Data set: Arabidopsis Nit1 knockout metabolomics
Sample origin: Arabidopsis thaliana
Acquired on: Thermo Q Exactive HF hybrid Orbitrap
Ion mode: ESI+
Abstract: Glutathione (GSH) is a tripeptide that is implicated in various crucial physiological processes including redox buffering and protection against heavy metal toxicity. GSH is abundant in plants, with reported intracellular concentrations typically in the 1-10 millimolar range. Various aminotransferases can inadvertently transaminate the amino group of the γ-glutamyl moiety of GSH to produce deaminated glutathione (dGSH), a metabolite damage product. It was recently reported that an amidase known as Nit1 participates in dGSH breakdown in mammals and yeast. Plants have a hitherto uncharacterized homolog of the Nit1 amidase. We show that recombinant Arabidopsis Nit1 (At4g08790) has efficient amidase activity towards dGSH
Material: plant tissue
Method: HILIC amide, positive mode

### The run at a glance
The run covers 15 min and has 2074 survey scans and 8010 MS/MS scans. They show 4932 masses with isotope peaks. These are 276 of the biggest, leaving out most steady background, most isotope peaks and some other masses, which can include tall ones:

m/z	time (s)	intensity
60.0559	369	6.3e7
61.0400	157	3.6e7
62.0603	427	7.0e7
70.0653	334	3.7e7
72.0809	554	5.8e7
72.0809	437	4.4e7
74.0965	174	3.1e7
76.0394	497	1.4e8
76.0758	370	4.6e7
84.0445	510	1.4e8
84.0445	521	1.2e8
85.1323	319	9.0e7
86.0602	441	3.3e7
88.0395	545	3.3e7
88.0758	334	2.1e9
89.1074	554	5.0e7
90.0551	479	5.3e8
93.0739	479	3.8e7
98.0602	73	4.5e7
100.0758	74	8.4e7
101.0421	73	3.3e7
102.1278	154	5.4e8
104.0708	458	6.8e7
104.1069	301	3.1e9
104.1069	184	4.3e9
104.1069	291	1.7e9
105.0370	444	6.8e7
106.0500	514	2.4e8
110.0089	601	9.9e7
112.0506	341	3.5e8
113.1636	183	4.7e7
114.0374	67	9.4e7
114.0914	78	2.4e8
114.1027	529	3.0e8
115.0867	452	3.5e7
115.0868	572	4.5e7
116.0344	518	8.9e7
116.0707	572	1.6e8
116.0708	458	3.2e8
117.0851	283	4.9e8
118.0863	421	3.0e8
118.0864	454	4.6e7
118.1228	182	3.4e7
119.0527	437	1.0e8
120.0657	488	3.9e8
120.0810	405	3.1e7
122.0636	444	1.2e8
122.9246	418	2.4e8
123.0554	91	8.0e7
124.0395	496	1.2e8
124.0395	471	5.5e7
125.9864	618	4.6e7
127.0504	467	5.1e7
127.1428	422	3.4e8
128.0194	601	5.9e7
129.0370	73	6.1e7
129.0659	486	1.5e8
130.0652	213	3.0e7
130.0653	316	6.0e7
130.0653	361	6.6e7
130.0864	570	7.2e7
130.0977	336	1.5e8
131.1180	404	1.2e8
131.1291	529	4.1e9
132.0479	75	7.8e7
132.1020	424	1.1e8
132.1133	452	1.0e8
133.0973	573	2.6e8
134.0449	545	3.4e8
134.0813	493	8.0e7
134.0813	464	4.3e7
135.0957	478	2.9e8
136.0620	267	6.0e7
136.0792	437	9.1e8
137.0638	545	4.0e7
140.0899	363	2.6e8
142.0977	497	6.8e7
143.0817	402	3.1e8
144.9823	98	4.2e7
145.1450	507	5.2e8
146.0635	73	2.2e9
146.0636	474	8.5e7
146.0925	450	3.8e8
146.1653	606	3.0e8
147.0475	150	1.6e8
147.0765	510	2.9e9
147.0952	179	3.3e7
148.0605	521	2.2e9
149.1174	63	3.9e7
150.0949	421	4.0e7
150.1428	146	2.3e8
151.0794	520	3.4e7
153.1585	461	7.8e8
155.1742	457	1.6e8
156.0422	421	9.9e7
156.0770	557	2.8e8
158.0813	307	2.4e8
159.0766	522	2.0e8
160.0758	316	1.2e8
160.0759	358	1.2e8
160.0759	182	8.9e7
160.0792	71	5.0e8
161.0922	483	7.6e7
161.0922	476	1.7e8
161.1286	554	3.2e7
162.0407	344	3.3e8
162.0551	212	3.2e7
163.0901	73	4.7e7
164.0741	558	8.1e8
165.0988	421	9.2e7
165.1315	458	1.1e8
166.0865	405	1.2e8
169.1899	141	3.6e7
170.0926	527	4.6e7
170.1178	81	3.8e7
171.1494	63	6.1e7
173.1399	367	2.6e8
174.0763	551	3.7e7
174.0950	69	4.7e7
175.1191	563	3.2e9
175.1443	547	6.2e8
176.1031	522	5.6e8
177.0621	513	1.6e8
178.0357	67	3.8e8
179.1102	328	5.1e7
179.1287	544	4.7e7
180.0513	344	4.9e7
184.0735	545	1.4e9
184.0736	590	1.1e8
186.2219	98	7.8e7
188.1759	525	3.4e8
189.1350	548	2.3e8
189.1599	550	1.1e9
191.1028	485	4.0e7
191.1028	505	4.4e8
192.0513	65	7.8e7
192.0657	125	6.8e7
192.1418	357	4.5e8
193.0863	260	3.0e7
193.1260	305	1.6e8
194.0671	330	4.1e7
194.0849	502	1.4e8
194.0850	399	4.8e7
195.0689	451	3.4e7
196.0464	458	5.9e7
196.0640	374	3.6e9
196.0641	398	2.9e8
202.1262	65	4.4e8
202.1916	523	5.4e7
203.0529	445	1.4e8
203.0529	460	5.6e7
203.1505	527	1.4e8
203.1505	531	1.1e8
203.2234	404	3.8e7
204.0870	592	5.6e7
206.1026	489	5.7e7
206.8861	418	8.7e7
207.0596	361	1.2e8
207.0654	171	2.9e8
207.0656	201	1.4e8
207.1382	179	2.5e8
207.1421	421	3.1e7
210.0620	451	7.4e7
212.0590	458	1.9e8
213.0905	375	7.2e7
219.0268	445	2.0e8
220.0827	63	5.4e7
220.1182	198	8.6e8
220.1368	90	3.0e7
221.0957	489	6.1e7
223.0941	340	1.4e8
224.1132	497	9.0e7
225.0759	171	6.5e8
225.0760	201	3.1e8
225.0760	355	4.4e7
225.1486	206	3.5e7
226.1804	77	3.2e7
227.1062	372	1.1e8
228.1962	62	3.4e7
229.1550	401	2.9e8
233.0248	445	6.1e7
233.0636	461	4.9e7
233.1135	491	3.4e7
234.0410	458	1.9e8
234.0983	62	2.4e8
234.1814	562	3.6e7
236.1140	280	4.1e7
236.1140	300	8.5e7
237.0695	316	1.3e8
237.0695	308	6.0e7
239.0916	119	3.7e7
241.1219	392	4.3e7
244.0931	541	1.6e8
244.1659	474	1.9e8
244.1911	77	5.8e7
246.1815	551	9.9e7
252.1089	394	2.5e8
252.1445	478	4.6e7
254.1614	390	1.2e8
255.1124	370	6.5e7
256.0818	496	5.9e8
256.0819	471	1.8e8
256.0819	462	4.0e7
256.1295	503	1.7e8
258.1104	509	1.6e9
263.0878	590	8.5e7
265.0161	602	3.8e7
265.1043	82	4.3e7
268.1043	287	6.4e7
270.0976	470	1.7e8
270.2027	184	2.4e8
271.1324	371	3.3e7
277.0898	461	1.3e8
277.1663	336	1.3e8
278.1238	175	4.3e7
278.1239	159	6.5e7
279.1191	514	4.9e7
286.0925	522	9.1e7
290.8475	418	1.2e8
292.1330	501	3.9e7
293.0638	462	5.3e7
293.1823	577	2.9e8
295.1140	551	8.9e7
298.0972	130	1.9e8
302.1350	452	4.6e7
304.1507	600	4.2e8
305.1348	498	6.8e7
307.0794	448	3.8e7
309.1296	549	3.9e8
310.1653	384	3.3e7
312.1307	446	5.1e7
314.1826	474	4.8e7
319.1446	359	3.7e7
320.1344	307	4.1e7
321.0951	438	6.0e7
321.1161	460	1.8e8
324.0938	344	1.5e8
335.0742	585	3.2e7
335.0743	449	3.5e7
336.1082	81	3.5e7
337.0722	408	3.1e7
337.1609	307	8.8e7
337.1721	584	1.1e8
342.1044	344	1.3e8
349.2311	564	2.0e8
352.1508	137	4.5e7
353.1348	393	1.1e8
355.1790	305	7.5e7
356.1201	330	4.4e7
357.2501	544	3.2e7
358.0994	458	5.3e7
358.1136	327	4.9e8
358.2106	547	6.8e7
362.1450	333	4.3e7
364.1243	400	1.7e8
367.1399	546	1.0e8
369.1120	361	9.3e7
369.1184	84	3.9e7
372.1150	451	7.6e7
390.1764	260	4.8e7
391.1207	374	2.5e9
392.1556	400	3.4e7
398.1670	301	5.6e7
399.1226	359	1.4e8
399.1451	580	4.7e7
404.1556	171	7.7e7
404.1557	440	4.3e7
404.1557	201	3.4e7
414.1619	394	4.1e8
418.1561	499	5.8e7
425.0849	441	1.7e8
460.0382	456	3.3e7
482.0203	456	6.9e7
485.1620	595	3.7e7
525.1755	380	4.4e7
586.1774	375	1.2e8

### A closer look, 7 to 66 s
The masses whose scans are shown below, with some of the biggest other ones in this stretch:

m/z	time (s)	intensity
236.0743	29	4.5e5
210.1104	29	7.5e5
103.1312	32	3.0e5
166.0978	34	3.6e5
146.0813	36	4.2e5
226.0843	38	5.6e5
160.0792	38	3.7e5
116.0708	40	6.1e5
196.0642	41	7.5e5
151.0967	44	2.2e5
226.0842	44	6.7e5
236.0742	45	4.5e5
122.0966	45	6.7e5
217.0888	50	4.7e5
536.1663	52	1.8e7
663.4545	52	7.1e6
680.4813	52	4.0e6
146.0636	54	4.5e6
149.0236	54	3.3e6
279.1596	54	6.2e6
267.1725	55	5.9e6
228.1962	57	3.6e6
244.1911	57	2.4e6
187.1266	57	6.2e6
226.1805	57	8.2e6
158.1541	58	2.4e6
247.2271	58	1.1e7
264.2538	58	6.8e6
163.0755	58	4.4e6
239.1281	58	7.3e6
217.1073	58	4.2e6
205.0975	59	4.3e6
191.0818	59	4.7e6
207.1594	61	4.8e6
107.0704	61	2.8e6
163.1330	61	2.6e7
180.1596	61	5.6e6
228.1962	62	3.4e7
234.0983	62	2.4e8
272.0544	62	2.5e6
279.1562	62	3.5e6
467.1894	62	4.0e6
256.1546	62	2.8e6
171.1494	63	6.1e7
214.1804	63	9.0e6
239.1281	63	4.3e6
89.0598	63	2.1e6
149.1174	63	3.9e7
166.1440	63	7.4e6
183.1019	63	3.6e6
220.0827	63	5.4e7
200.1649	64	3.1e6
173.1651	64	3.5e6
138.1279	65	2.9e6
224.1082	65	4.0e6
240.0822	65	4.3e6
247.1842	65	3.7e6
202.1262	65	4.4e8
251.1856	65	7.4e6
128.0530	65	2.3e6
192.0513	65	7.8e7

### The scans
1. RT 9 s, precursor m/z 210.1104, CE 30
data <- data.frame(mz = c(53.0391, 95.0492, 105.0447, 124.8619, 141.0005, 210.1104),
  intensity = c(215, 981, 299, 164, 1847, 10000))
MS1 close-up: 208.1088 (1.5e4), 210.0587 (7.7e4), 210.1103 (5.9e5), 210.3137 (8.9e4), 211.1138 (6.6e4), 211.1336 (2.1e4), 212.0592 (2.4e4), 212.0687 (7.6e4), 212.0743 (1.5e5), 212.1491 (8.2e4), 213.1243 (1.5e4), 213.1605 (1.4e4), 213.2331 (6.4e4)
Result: Best ion formula, uncertain: C9H17NNaO3+. This ion alone may not settle the call.

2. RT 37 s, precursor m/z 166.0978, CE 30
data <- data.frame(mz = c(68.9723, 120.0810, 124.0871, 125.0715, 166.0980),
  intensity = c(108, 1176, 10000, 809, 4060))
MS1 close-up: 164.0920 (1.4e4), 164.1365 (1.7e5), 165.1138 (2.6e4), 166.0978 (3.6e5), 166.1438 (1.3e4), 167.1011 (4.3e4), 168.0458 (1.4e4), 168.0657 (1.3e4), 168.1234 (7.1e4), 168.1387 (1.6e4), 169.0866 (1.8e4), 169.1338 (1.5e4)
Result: C8H12N3O+; most likely C8H11N3O as [M+H]+. No structure assigned. (p = 0.86).
Peaks:
- 124.0871 C6H10N3+ (loss of C2H2O)
- 125.0715 C6H9N2O+ (loss of C2H3N)
- 166.0980 C8H12N3O+ (precursor)

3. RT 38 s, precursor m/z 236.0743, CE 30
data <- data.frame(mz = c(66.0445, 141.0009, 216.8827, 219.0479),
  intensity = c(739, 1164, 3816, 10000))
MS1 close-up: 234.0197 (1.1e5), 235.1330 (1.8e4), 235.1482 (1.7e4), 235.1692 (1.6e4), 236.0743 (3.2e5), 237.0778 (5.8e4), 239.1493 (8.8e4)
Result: Likely Diphenylsulfone, O=S(=O)(c1ccccc1)c1ccccc1 (C12H10O2S, [M+NH4]+). (p = 0.79).
Peaks:
- 141.0009 C6H5O2S+ from *S(=O)(=O)c1ccccc1
- 219.0479 C12H11O2S+ (loss of NH3)
Possible structures for C12H10O2S [M+NH4]+ (probability):
- Diphenylsulfone, O=S(=O)(c1ccccc1)c1ccccc1 (0.79)
- something else (0.21)

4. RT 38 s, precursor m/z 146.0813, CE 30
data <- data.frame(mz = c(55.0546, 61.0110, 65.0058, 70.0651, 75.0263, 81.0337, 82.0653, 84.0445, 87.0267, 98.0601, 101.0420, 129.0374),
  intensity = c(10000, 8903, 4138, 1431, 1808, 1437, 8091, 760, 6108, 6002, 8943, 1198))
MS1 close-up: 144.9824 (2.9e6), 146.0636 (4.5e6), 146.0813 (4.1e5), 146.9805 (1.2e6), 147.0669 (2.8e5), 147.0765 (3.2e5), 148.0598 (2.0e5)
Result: [M+H]+ of C6H11NO3; a weak lead is N-Isobutyrylglycine, CC(C)C(=O)NCC(=O)O or something close to it. The spectrum may be mixed.

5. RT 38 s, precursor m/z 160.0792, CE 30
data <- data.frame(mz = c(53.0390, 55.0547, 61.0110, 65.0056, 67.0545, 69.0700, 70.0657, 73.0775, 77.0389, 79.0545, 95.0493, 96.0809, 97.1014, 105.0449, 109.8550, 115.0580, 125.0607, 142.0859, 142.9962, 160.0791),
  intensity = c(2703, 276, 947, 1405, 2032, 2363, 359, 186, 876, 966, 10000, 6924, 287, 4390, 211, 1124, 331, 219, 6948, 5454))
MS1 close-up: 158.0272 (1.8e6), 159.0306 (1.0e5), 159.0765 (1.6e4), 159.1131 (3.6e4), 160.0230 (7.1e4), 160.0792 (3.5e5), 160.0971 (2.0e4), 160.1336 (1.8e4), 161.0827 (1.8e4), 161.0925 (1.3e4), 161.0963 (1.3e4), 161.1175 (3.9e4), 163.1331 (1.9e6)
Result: [M+H]+ of C7H13NOS; a weak lead is 6-methylsulfinylhexanenitrile, C[S+]([O-])CCCCCC#N or something close to it. (p = 0.51).
Peaks:
- 53.0390 C4H5+ (loss of C3H9NOS)
- 61.0110 C2H5S+ (loss of C5H9NO)
- 65.0056 CH5OS+ (loss of C6H9N)
- 67.0545 C5H7+ (loss of C2H7NOS)
- 69.0700 C5H9+ (loss of C2H5NOS)
- 77.0389 C6H5+
- 79.0545 C6H7+
- 95.0493 C6H7O+
- 96.0809 C6H10N+ (loss of CH4OS)
- 115.0580 C6H11S+ (loss of CH3NO)
- 160.0791 C7H14NOS+ (precursor)
Possible structures for C7H13NOS [M+H]+ (probability):
- 6-methylsulfinylhexanenitrile, C[S+]([O-])CCCCCC#N (0.37)
- 6-(methylthio)hexanenitrile oxide, CSCCCCCC#[N+][O-] (0.07)
- something else (0.56)

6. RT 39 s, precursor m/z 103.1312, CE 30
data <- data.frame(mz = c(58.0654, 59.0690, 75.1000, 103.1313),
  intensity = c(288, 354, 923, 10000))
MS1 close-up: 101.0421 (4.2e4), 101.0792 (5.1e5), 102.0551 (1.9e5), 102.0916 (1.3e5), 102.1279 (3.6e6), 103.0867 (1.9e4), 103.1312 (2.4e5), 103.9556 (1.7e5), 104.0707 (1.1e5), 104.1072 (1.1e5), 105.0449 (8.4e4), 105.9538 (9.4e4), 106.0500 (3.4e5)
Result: The ion is C6H16N+. The selected precursor is its M+1 isotope peak.

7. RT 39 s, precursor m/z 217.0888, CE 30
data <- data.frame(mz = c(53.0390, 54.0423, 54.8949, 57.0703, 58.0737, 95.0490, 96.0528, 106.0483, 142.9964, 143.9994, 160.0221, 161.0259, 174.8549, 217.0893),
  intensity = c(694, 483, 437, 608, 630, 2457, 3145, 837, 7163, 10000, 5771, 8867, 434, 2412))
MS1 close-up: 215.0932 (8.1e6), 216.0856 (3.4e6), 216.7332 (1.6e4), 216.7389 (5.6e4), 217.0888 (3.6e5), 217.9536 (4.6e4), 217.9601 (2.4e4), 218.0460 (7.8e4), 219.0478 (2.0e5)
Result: Likely magnesium adduct ion: MgC4H16N3O4Na+. (p = 0.55)

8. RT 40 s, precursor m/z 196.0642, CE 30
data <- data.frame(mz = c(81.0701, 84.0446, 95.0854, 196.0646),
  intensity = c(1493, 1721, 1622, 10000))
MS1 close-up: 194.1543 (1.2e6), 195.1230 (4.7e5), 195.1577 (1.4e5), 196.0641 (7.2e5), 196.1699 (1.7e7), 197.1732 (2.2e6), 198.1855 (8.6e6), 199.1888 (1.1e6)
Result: Likely MES, O=S(=O)(O)CCN1CCOCC1 (C6H13NO4S, [M+H]+). This scan alone may not settle the call. (p = 0.88) The spectrum may be mixed.
Peaks:
- 81.0701 C6H9+
- 84.0446 C4H6NO+
- 196.0646 C6H14NO4S+ (precursor)
Possible structures for C6H13NO4S [M+H]+ (probability):
- MES, O=S(=O)(O)CCN1CCOCC1 (0.88)
- something else (0.12)

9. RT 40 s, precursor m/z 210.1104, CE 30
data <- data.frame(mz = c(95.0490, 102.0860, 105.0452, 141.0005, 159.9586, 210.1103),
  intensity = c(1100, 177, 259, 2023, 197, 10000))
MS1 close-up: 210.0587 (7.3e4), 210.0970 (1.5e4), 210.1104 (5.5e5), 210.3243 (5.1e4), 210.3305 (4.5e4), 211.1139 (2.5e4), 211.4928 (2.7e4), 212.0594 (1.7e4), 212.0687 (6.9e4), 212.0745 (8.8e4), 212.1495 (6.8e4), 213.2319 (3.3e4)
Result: The ion is C9H17NNaO3+. This ion alone may not settle the call.

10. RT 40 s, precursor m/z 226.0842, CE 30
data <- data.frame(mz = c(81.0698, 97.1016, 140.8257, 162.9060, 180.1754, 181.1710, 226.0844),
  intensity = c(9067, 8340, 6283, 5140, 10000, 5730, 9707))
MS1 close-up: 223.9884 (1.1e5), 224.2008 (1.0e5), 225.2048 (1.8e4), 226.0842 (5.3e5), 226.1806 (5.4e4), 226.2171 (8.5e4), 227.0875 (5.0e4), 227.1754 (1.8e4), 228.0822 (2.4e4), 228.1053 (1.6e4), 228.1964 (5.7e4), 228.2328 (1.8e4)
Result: The ion is C9H17KNO3+. This ion alone may not settle the call.

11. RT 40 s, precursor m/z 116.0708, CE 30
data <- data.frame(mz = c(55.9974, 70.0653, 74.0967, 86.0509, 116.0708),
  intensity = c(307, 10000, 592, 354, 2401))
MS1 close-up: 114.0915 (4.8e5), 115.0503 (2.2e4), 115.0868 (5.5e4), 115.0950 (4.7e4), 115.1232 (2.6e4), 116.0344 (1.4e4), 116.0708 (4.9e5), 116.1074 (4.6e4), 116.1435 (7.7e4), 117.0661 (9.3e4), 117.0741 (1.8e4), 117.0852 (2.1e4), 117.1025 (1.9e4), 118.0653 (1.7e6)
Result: C5H10NO2+; most likely C5H9NO2 as [M+H]+. No structure assigned. (p = 0.85).
Peaks:
- 70.0653 C4H8N+ (loss of CH2O2)
- 116.0708 C5H10NO2+ (precursor)
Possible structures for C5H9NO2 [M+H]+ (probability):
- Proline, O=C(O)C1CCCN1 (0.38)
- something else (0.62)

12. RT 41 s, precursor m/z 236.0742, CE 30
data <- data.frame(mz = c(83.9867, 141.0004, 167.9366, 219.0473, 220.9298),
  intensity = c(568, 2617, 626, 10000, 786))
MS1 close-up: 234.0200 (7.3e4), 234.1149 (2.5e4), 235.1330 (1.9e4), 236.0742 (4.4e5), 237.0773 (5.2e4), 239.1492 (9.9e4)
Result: Best ion formula, uncertain: C12H14NO2S+. (p = 0.62).
Peaks:
- 141.0004 C6H5O2S+ (loss of C6H9N)
- 219.0473 C12H11O2S+ (loss of NH3)

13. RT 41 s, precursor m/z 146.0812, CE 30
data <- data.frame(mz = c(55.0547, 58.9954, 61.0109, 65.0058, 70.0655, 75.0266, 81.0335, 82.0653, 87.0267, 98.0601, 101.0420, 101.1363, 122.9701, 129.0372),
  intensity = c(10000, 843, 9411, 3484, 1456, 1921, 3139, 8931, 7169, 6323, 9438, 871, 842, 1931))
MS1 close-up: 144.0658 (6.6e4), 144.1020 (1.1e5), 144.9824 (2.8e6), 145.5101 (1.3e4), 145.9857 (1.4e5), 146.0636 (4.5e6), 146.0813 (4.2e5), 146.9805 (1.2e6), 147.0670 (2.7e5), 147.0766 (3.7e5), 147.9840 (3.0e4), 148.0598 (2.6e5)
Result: [M+H]+ of C6H11NO3; a weak lead is N-Isobutyrylglycine, CC(C)C(=O)NCC(=O)O or something close to it. The spectrum may be mixed.

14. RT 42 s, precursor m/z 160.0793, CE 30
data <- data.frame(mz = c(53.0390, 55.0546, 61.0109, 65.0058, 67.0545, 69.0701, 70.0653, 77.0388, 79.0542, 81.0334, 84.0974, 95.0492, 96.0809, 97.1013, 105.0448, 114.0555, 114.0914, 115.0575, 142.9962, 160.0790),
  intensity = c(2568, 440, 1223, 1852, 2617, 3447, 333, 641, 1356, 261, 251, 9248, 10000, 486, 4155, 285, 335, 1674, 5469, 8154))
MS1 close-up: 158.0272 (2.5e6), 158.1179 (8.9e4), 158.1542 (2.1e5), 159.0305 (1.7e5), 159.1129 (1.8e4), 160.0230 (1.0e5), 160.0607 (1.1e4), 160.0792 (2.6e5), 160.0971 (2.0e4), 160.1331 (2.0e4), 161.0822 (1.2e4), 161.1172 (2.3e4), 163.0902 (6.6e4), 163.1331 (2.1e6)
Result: [M+H]+ of C7H13NOS; a weak lead is 6-methylsulfinylhexanenitrile, C[S+]([O-])CCCCCC#N or something close to it. (p = 0.51).
Peaks:
- 53.0390 C4H5+ (loss of C3H9NOS)
- 55.0546 C4H7+ (loss of C3H7NOS)
- 61.0109 C2H5S+ (loss of C5H9NO)
- 65.0058 CH5OS+ (loss of C6H9N)
- 67.0545 C5H7+ (loss of C2H7NOS)
- 69.0701 C5H9+ (loss of C2H5NOS)
- 77.0388 C6H5+
- 79.0542 C6H7+
- 95.0492 C6H7O+
- 96.0809 C6H10N+ (loss of CH4OS)
- 97.1013 C7H13+ (loss of HNOS)
- 115.0575 C6H11S+ (loss of CH3NO)
- 160.0790 C7H14NOS+ (precursor)
Possible structures for C7H13NOS [M+H]+ (probability):
- 6-methylsulfinylhexanenitrile, C[S+]([O-])CCCCCC#N (0.37)
- 6-(methylthio)hexanenitrile oxide, CSCCCCCC#[N+][O-] (0.07)
- something else (0.56)

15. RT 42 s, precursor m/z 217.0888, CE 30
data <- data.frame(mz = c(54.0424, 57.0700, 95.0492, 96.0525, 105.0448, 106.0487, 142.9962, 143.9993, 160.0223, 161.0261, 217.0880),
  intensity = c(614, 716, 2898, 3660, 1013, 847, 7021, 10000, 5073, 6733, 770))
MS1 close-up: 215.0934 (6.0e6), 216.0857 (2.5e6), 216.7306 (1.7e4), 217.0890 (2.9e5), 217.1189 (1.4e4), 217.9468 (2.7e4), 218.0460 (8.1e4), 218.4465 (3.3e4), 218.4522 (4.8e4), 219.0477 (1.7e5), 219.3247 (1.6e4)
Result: Likely magnesium adduct ion: MgC4H16N3O4Na+. (p = 0.55)

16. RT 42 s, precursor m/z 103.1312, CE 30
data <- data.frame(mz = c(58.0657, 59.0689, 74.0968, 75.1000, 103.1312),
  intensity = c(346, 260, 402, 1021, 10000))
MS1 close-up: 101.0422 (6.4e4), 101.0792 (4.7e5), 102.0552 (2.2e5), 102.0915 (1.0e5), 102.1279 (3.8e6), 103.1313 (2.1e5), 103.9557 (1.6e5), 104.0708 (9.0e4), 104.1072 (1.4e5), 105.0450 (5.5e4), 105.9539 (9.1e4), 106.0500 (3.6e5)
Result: The ion is C6H16N+. The selected precursor is its M+1 isotope peak.

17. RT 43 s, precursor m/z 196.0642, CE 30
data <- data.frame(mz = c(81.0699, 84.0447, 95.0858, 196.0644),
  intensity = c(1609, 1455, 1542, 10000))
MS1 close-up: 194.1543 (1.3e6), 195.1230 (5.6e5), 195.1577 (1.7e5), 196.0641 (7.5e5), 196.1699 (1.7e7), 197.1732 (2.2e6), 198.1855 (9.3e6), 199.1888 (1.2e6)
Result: Likely MES, O=S(=O)(O)CCN1CCOCC1 (C6H13NO4S, [M+H]+). This scan alone may not settle the call. (p = 0.88) The spectrum may be mixed.
Peaks:
- 81.0699 C6H9+
- 84.0447 C4H6NO+
- 196.0644 C6H14NO4S+ (precursor)
Possible structures for C6H13NO4S [M+H]+ (probability):
- MES, O=S(=O)(O)CCN1CCOCC1 (0.88)
- something else (0.12)

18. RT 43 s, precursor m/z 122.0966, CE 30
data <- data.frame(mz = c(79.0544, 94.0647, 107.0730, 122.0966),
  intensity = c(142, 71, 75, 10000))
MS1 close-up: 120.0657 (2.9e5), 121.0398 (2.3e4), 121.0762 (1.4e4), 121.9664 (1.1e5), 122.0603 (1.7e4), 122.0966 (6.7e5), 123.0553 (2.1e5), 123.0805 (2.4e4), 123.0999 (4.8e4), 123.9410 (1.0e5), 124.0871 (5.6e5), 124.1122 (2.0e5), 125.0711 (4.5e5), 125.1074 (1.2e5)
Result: C8H12N+; most likely C8H11N as [M+H]+. No structure assigned. (p = 0.86).
Peaks:
- 79.0544 C6H7+ (loss of C2H5N)
- 94.0647 C6H8N+ (loss of C2H4)
- 107.0730 C7H9N+•
- 122.0966 C8H12N+ (precursor)
Possible structures for C8H11N [M+H]+ (probability):
- 5-Ethyl-2-methylpyridine, CCc1ccc(C)nc1 (0.34)
- 2,4,6-Trimethylpyridine, Cc1cc(C)nc(C)c1 (0.04)
- 2,4-Dimethylaniline, Cc1ccc(N)c(C)c1 (0.03)
- something else (0.59)

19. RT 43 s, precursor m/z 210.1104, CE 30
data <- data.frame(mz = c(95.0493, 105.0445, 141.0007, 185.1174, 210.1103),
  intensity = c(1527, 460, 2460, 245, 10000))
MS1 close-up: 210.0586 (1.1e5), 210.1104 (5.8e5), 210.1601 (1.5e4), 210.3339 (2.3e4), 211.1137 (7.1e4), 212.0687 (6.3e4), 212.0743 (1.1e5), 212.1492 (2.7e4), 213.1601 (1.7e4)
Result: The ion is C9H17NNaO3+. This ion alone may not settle the call.

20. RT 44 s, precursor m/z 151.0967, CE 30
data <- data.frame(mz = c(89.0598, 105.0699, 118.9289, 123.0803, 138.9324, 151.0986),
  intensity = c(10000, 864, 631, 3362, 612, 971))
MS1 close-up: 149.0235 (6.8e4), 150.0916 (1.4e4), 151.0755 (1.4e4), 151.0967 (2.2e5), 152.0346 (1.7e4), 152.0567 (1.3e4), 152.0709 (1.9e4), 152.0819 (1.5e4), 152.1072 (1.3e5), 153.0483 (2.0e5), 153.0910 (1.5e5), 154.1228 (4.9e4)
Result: Tentatively Triethylene glycol, OCCOCCOCCO (C6H14O4, [M+H]+). (p = 0.67).
Peaks:
- 89.0598 C4H9O2+ (loss of C2H6O2)
Possible structures for C6H14O4 [M+H]+ (probability):
- Triethylene glycol, OCCOCCOCCO (0.67)
- something else (0.33)

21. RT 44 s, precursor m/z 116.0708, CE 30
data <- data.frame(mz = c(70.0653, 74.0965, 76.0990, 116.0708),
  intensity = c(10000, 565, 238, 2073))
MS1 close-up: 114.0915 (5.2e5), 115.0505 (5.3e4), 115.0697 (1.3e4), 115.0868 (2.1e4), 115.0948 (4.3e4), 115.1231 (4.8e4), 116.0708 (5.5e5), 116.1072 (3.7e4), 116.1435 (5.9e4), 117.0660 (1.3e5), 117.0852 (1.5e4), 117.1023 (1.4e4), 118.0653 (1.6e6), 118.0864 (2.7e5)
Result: C5H10NO2+; most likely C5H9NO2 as [M+H]+. No structure assigned. (p = 0.78).
Peaks:
- 70.0653 C4H8N+ (loss of CH2O2)
- 116.0708 C5H10NO2+ (precursor)
Possible structures for C5H9NO2 [M+H]+ (probability):
- Proline, O=C(O)C1CCCN1 (0.36)
- something else (0.64)

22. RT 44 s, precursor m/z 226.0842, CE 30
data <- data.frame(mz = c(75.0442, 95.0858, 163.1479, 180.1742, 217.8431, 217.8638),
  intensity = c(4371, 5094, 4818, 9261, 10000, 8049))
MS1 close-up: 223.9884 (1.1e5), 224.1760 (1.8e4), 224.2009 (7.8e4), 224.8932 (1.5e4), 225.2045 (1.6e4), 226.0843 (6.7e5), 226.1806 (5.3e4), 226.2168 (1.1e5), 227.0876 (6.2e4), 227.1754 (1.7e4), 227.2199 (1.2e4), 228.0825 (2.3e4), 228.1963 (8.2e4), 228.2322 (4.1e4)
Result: The ion is C9H17KNO3+. This ion alone may not settle the call.

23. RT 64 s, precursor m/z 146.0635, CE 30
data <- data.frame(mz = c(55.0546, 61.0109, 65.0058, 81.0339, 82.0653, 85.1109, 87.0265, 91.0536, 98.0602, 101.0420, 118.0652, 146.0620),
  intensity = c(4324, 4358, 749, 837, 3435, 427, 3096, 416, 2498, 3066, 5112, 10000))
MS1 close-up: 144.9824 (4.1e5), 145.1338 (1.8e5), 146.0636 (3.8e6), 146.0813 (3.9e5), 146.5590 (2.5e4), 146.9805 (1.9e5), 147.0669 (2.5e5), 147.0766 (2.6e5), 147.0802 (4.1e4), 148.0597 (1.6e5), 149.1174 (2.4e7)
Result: Losses from the precursor: CH3NO to 101.0420, CH4S to 98.0602. By mass alone: 98.0602 C5H8NO+, 82.0653 C5H8N+, 55.0546 C4H7+. No formula scored well. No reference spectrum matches.

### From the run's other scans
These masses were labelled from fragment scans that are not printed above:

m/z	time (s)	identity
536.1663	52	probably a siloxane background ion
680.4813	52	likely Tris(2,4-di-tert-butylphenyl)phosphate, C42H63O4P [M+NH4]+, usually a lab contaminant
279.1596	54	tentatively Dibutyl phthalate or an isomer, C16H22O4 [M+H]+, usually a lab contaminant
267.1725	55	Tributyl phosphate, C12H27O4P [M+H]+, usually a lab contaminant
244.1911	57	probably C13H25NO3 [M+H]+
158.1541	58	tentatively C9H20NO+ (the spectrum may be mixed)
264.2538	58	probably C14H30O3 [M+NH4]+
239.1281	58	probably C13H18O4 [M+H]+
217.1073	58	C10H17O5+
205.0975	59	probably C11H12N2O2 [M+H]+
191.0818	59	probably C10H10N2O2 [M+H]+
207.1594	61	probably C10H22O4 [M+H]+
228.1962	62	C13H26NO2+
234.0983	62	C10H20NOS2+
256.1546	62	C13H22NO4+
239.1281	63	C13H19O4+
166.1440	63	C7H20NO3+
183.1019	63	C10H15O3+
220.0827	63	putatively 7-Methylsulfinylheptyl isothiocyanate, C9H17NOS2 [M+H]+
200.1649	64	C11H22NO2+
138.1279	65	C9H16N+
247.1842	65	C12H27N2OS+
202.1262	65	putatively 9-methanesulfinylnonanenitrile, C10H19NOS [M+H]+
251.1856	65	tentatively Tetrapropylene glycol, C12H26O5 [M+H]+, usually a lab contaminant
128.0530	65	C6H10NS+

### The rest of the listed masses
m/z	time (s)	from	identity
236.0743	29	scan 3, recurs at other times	likely Diphenylsulfone, C12H10O2S [M+NH4]+, usually a lab contaminant (perhaps background, or a peak's tail)
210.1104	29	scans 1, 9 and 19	tentatively C9H17NNaO3+
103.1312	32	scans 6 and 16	perhaps an isotope peak of C6H16N+
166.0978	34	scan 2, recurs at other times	probably C8H11N3O [M+H]+ (perhaps background, or a peak's tail)
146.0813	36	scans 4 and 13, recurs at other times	tentatively N-Isobutyrylglycine or an isomer, C6H11NO3 [M+H]+ (the spectrum may be mixed) (perhaps background, or a peak's tail)
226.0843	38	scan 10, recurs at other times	probably C9H17KNO3+ (perhaps background, or a peak's tail)
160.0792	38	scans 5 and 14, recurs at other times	tentatively 6-methylsulfinylhexanenitrile or an isomer, C7H13NOS [M+H]+ (perhaps background, or a peak's tail)
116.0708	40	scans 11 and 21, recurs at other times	probably C5H9NO2 [M+H]+ (perhaps background, or a peak's tail)
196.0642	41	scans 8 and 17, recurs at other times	likely MES, C6H13NO4S [M+H]+ (the spectrum may be mixed), usually a lab contaminant (perhaps background, or a peak's tail)
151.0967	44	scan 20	tentatively Triethylene glycol, C6H14O4 [M+H]+, usually a lab contaminant
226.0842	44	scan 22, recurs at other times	probably C9H17KNO3+ (perhaps background, or a peak's tail)
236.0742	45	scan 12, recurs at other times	tentatively C12H14NO2S+ (perhaps background, or a peak's tail)
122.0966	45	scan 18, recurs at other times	probably C8H11N [M+H]+ (perhaps background, or a peak's tail)
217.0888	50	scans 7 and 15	probably a magnesium adduct ion
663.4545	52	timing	probably [M+H]+ of the molecule that gives 680.4813 (likely Tris(2,4-di-tert-butylphenyl)phosphate), usually a lab contaminant
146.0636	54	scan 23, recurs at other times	unassigned (perhaps background, or a peak's tail)
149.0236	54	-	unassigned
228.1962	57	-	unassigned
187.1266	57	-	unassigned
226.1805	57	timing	probably [M+H-H2O]+ of the molecule that gives 244.1911 (C13H25NO3)
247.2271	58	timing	probably [M+H]+ of the molecule that gives 264.2538 (C14H30O3)
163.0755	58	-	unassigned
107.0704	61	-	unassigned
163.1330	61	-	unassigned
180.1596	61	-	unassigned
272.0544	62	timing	probably [M+K]+ of the molecule that gives 234.0983 (C10H19NOS2)
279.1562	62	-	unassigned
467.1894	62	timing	probably [2M+H]+ of the molecule that gives 234.0983 (C10H19NOS2)
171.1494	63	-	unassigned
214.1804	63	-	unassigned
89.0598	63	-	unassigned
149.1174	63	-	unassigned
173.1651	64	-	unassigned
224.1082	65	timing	probably [M+Na]+ of the molecule that gives 202.1262 (putatively 9-methanesulfinylnonanenitrile)
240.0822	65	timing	probably [M+K]+ of the molecule that gives 202.1262 (putatively 9-methanesulfinylnonanenitrile)
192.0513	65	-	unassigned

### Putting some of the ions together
- At 52 s, 2 masses probably come from one molecule, likely Tris(2,4-di-tert-butylphenyl)phosphate (C42H63O4P), usually a lab contaminant: 680.4813 [M+NH4]+ and 663.4545 [M+H]+.
- At 57 s, 2 masses probably come from one molecule, C13H25NO3: 244.1911 [M+H]+ and 226.1805 [M+H-H2O]+.
- At 58 s, 2 masses probably come from one molecule, C14H30O3: 264.2538 [M+NH4]+ and 247.2271 [M+H]+.
- At 62 s, 3 masses probably come from one molecule, C10H19NOS2: 234.0983 [M+H]+, 272.0544 [M+K]+ and 467.1894 [2M+H]+.
- At 65 s, 3 masses probably come from one molecule, putatively 9-methanesulfinylnonanenitrile (C10H19NOS): 202.1262 [M+H]+, 224.1082 [M+Na]+ and 240.0822 [M+K]+.